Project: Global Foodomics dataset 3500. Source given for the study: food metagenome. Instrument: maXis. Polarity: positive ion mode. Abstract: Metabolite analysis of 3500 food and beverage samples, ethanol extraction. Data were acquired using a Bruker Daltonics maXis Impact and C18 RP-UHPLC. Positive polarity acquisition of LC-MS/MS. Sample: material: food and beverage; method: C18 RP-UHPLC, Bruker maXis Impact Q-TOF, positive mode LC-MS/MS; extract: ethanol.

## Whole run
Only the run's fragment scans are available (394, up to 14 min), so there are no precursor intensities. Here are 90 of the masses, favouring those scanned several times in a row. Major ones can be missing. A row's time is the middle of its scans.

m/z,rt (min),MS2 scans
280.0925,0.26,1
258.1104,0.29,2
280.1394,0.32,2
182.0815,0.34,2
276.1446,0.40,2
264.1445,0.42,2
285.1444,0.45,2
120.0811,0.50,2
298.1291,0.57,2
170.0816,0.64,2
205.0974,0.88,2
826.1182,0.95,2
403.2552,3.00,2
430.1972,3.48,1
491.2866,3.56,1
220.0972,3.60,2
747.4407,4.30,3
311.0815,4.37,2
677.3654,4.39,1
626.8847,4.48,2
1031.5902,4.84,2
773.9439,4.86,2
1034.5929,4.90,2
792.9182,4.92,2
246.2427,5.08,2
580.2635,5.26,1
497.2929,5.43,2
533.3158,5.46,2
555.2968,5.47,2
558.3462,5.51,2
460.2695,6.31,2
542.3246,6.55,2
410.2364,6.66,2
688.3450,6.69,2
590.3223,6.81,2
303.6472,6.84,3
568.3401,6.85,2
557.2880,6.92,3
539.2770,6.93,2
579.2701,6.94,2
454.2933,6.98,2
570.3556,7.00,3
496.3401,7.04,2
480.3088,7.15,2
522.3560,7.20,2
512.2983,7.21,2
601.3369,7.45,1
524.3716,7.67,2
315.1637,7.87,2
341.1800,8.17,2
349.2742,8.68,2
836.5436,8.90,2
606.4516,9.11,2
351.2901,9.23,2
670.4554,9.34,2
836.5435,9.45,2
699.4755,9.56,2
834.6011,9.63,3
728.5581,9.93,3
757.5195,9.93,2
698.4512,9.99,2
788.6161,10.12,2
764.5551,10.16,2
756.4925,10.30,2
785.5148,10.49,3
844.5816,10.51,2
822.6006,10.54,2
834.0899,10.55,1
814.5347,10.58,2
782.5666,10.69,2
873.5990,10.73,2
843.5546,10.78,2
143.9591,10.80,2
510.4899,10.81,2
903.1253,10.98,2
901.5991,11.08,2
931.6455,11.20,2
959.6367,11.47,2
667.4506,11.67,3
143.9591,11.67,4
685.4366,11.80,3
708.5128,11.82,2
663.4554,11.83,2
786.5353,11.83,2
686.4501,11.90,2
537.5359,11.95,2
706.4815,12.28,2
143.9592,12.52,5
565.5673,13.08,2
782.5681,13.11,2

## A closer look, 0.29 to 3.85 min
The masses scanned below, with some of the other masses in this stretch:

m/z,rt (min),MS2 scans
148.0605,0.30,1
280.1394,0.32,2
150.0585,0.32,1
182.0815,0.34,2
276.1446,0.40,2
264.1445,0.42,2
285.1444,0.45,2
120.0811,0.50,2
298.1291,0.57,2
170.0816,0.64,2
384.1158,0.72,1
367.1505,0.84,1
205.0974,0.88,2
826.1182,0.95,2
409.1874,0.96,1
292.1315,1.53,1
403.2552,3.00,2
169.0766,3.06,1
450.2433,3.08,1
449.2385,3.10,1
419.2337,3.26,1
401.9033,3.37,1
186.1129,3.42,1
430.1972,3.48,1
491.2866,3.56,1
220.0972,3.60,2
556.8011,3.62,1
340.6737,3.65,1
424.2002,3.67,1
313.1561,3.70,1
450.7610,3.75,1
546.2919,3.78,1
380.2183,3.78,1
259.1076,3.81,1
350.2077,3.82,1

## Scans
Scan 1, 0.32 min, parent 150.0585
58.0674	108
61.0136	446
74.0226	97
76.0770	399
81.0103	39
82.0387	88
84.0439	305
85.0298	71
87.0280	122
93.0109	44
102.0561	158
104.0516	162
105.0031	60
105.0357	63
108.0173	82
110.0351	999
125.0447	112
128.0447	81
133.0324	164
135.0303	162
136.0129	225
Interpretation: Ion formula C5H12NO2S+; adduct and structure open. A better scan would help confirm this. Much of the strong signal is not assigned to this ion.

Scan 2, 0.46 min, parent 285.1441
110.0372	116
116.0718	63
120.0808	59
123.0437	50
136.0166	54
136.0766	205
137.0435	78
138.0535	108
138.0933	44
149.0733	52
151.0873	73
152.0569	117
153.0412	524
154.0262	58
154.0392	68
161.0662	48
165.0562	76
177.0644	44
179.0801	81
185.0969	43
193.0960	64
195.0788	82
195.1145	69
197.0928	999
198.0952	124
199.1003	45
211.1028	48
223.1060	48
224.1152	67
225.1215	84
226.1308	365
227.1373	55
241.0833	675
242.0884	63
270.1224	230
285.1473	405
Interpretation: Likely Palythene, CC=CNC1=C(OC)C(=NCC(=O)O)CC(O)(CO)C1 (C13H20N2O5, [M+H]+). Likely class: Carboxylic acids and derivatives.
Ranked candidates for C13H20N2O5 [M+H]+: Palythene, CC=CNC1=C(OC)C(=NCC(=O)O)CC(O)(CO)C1 86%; other 14%
Fragment ions: 110.0372 C6H6O2+•; 120.0808 C8H10N+; 123.0437 C7H7O2+; 136.0766 C8H10NO+; 151.0873 C8H11N2O+; 197.0928 C9H13N2O3+ (C4H8O2 lost); 226.1308 C11H18N2O3+•; 270.1224 C12H18N2O5+•; 285.1473 precursor

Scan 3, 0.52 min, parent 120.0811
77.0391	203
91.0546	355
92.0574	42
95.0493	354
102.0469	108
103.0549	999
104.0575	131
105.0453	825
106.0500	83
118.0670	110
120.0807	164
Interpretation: Ion formula C8H10N+; adduct and structure open. A better scan would help confirm this.
Fragment ions: 77.0391 C6H5+ (C2H5N lost); 91.0546 C7H7+ (CH3N lost); 102.0469 C8H6+•; 103.0549 C8H7+ (NH3 lost); 120.0807 precursor

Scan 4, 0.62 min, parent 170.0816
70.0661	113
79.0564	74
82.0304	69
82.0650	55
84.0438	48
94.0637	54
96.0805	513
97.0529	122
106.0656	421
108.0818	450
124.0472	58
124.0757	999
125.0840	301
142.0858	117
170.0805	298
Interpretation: Likely formula C8H11NO3 ([M+H]+, ion C8H12NO3+).
Fragment ions: 70.0661 C4H8N+; 82.0650 C5H8N+ (C3H4O3 lost); 84.0438 C4H6NO+ (C4H6O2 lost); 96.0805 C6H10N+ (C2H2O3 lost); 106.0656 C7H8N+ (CH2O2 + H2O lost); 108.0818 C7H10N+ (CH2O3 lost); 124.0757 C7H10NO+ (CH2O2 lost); 142.0858 C7H12NO2+ (CO lost); 170.0805 precursor

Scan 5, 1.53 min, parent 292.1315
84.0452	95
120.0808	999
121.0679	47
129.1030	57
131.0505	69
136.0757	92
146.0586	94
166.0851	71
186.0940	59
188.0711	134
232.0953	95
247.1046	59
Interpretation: By mass alone: 136.0757 C8H10NO+, 129.1030 C6H13N2O+, 120.0808 C8H10N+. Formula: undetermined. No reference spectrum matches.

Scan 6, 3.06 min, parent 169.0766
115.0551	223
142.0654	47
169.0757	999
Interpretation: Tentatively Norharman, c1ccc2c(c1)[nH]c1cnccc12 (C11H8N2, [M+H]+). Likely class: Indoles and derivatives.
Ranked candidates for C11H8N2 [M+H]+: Norharman, c1ccc2c(c1)[nH]c1cnccc12 54%; 5-Carboline, c1ccc2c(c1)[nH]c1ccncc12 4%; other 42%
Fragment ions: 115.0551 C9H7+ (C2H2N2 lost); 142.0654 C10H8N+ (HCN lost); 169.0757 precursor

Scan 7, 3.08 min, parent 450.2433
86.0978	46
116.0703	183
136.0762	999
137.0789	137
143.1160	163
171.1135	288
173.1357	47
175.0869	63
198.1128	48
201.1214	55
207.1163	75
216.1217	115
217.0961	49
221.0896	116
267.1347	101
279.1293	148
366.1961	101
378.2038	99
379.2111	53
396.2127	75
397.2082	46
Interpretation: Probably not a sample metabolite as such: magnesium adduct ion, MgC18H39N4O5Cl+. A better scan would help confirm this.

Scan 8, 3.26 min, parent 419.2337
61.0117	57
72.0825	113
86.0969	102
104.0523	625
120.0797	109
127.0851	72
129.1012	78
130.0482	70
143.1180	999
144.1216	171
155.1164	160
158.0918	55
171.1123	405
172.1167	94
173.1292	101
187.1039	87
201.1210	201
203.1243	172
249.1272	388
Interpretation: By mass alone: 173.1292 C8H17N2O2+, 143.1180 C7H15N2O+, 86.0969 C5H12N+. Formula: undetermined. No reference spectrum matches.

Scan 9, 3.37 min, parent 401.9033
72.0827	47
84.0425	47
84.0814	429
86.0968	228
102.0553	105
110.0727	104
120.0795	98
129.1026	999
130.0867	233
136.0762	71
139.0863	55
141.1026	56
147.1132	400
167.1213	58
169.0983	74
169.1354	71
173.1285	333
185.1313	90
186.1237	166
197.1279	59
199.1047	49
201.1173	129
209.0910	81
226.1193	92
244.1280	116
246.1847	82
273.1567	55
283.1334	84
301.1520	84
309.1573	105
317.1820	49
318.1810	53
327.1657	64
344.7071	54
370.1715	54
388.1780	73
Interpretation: By mass alone: 173.1285 C8H17N2O2+, 147.1132 C6H15N2O2+, 141.1026 C7H13N2O+, 136.0762 C8H10NO+, 130.0867 C6H12NO2+, 129.1026 C6H13N2O+, 102.0553 C4H8NO2+, 86.0968 C5H12N+, 84.0814 C5H10N+. Formula: undetermined. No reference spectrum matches.

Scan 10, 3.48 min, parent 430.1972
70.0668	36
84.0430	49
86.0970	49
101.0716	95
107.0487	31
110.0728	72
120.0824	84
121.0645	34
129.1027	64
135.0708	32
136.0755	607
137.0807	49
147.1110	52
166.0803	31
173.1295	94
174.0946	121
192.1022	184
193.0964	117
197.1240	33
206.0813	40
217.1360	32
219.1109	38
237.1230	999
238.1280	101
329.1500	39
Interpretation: [M+H]+ of C22H27N3O6; probably Thr-Tyr-Phe, CC(O)C(N)C(=O)NC(Cc1ccc(O)cc1)C(=O)NC(Cc1ccccc1)C(=O)O or a near isomer.
Fragment ions: 86.0970 C5H12N+; 101.0716 C4H9N2O+; 129.1027 C6H13N2O+; 136.0755 C8H10NO+; 173.1295 C8H17N2O2+; 192.1022 C11H14NO2+; 206.0813 C11H12NO3+; 237.1230 C12H17N2O3+

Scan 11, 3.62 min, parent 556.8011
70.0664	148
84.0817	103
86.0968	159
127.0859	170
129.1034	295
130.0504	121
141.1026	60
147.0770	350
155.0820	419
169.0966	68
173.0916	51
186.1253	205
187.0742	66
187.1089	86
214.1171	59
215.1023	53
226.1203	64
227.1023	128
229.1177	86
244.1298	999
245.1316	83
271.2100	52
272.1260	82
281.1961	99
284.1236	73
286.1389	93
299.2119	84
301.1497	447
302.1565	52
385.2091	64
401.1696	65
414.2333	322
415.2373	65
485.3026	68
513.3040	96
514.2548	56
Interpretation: By mass alone: 173.0916 C7H13N2O3+, 155.0820 C7H11N2O2+, 147.0770 C5H11N2O3+, 141.1026 C7H13N2O+, 130.0504 C5H8NO3+, 86.0968 C5H12N+. Formula: undetermined. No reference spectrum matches.

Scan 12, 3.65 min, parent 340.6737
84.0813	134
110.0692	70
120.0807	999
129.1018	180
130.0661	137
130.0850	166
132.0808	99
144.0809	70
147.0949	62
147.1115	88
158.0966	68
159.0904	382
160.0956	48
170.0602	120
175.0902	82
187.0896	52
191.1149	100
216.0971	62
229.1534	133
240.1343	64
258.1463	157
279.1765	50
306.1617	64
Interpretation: By mass alone: 132.0808 C9H10N+, 120.0807 C8H10N+, 84.0813 C5H10N+. Formula: undetermined. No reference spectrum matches.

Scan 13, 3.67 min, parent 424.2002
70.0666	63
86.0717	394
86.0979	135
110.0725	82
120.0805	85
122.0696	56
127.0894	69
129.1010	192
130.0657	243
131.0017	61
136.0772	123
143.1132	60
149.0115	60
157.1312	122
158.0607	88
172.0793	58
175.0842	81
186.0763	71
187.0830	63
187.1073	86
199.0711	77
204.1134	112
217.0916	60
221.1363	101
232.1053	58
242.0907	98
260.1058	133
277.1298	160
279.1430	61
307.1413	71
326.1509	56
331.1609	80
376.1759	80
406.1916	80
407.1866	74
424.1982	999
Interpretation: By mass alone: 130.0657 C9H8N+, 120.0805 C8H10N+, 86.0717 C3H8N3+. Formula: undetermined. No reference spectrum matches.

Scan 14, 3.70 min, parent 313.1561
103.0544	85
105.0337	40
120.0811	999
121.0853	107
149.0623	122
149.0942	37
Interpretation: Tentatively Phe-Phe, NC(Cc1ccccc1)C(=O)NC(Cc1ccccc1)C(=O)O or a related isomer (C18H20N2O3, [M+H]+). Likely class: Carboxylic acids and derivatives.
Fragment ions: 103.0544 C8H7+; 105.0337 C7H5O+; 120.0811 C8H10N+

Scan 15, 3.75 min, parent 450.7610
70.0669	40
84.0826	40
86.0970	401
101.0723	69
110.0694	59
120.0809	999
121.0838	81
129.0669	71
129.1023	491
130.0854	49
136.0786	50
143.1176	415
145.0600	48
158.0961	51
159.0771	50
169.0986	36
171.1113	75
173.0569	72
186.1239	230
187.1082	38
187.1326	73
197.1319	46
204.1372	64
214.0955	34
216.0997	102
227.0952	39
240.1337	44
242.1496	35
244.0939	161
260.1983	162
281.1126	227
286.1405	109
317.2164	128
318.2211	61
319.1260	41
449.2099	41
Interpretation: By mass alone: 158.0961 C11H12N+, 129.1023 C6H13N2O+, 120.0809 C8H10N+, 86.0970 C5H12N+. Formula: undetermined. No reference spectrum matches.

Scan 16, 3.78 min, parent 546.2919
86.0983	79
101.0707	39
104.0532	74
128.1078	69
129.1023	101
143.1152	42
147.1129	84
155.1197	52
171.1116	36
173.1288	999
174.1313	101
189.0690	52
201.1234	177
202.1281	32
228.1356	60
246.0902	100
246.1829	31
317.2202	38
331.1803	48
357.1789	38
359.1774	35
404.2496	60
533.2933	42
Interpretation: Tentative composition C27H40N5O7+. The call may need more than this one scan.
Ranked candidates for C27H39N5O7 [M+H]+: CC(C)C(NC(=O)C1CCCN1C(=O)C(CO)NC(=O)C1CCCN1C(=O)C(N)Cc1ccccc1)C(=O)O (in silico) 10%; other 90%
Fragment ions: 128.1078 C7H14NO+; 129.1023 C6H13N2O+; 147.1129 C6H15N2O2+; 173.1288 C8H17N2O2+; 201.1234 C9H17N2O3+; 246.0902 C15H10N4+•; 404.2496 C17H34N5O6+

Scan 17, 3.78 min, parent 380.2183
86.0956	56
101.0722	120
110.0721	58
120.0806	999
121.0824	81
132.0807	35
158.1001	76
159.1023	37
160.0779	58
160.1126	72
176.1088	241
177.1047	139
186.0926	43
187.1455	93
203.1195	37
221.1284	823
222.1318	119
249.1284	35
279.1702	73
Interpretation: Tentatively Thr-Ile-Phe, CCC(C)C(NC(=O)C(N)C(C)O)C(=O)NC(Cc1ccccc1)C(=O)O or a related isomer (C19H29N3O5, [M+H]+). Likely class: Polypeptides. A better scan would help confirm this.
Ranked candidates for C19H29N3O5 [M+H]+: Thr-Ile-Phe, CCC(C)C(NC(=O)C(N)C(C)O)C(=O)NC(Cc1ccccc1)C(=O)O 7%; Ile-Thr-Phe, CCC(C)C(N)C(=O)NC(C(=O)NC(Cc1ccccc1)C(=O)O)C(C)O 4%; Leu-Thr-Phe, CC(C)CC(N)C(=O)NC(C(=O)NC(Cc1ccccc1)C(=O)O)C(C)O 4%; Thr-Leu-Phe, CC(C)CC(NC(=O)C(N)C(C)O)C(=O)NC(Cc1ccccc1)C(=O)O 3%; other 82%
Fragment ions: 86.0956 C5H12N+; 110.0721 C5H8N3+; 120.0806 C8H10N+; 160.1126 C11H14N+; 186.0926 C12H12NO+; 221.1284 C12H17N2O2+; 279.1702 C15H23N2O3+

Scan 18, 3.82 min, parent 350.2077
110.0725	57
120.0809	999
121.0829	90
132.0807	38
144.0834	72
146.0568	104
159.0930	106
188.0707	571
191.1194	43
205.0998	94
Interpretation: Tentatively Ala-Phe-Leu, CC(C)CC(NC(=O)C(Cc1ccccc1)NC(=O)C(C)N)C(=O)O or a related isomer (C18H27N3O4, [M+H]+).
Ranked candidates for C18H27N3O4 [M+H]+: Ala-Phe-Leu, CC(C)CC(NC(=O)C(Cc1ccccc1)NC(=O)C(C)N)C(=O)O 6%; Ala-Phe-Ile, CCC(C)C(NC(=O)C(Cc1ccccc1)NC(=O)C(C)N)C(=O)O 4%; other 90%
Fragment ions: 120.0809 C8H10N+; 146.0568 C4H8N3O3+; 188.0707 C11H10NO2+

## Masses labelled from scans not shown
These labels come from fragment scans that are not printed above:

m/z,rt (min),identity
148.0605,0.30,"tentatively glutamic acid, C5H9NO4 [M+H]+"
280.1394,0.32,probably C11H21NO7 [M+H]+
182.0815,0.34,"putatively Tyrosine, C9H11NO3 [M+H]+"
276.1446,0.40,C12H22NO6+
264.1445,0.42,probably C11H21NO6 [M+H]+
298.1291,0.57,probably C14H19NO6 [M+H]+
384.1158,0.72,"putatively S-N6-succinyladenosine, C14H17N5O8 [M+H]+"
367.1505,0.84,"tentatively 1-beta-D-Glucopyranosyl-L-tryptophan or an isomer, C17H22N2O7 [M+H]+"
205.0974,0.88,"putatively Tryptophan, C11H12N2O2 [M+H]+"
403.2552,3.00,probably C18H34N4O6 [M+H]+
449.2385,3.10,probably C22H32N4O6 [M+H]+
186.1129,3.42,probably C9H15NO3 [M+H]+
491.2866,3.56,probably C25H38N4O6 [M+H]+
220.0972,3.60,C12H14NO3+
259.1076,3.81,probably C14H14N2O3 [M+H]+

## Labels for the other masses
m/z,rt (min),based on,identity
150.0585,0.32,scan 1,probably C5H12NO2S+ (the spectrum may be mixed)
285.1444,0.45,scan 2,"likely Palythene, C13H20N2O5 [M+H]+"
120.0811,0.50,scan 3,probably C8H10N+
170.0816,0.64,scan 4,probably C8H11NO3 [M+H]+
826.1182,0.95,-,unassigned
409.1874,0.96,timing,probably [2M+H]+ of the molecule that gives 205.0974 (putatively Tryptophan)
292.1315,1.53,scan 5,unassigned
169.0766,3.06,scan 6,"tentatively Norharman, C11H8N2 [M+H]+"
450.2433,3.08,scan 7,probably a magnesium adduct ion
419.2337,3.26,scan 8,unassigned
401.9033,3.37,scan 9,unassigned
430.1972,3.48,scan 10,"likely Thr-Tyr-Phe or an isomer, C22H27N3O6 [M+H]+"
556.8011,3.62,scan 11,unassigned
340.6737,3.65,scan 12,unassigned
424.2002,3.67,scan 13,unassigned
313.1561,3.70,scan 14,"tentatively Phe-Phe or an isomer, C18H20N2O3 [M+H]+"
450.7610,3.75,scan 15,unassigned
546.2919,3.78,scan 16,tentatively C27H40N5O7+
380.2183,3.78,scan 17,"tentatively Thr-Ile-Phe or an isomer, C19H29N3O5 [M+H]+"
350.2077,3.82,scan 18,"tentatively Ala-Phe-Leu or an isomer, C18H27N3O4 [M+H]+"

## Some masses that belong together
- At 0.88 min, 2 masses probably come from one molecule, putatively Tryptophan (C11H12N2O2): 205.0974 [M+H]+ and 409.1874 [2M+H]+.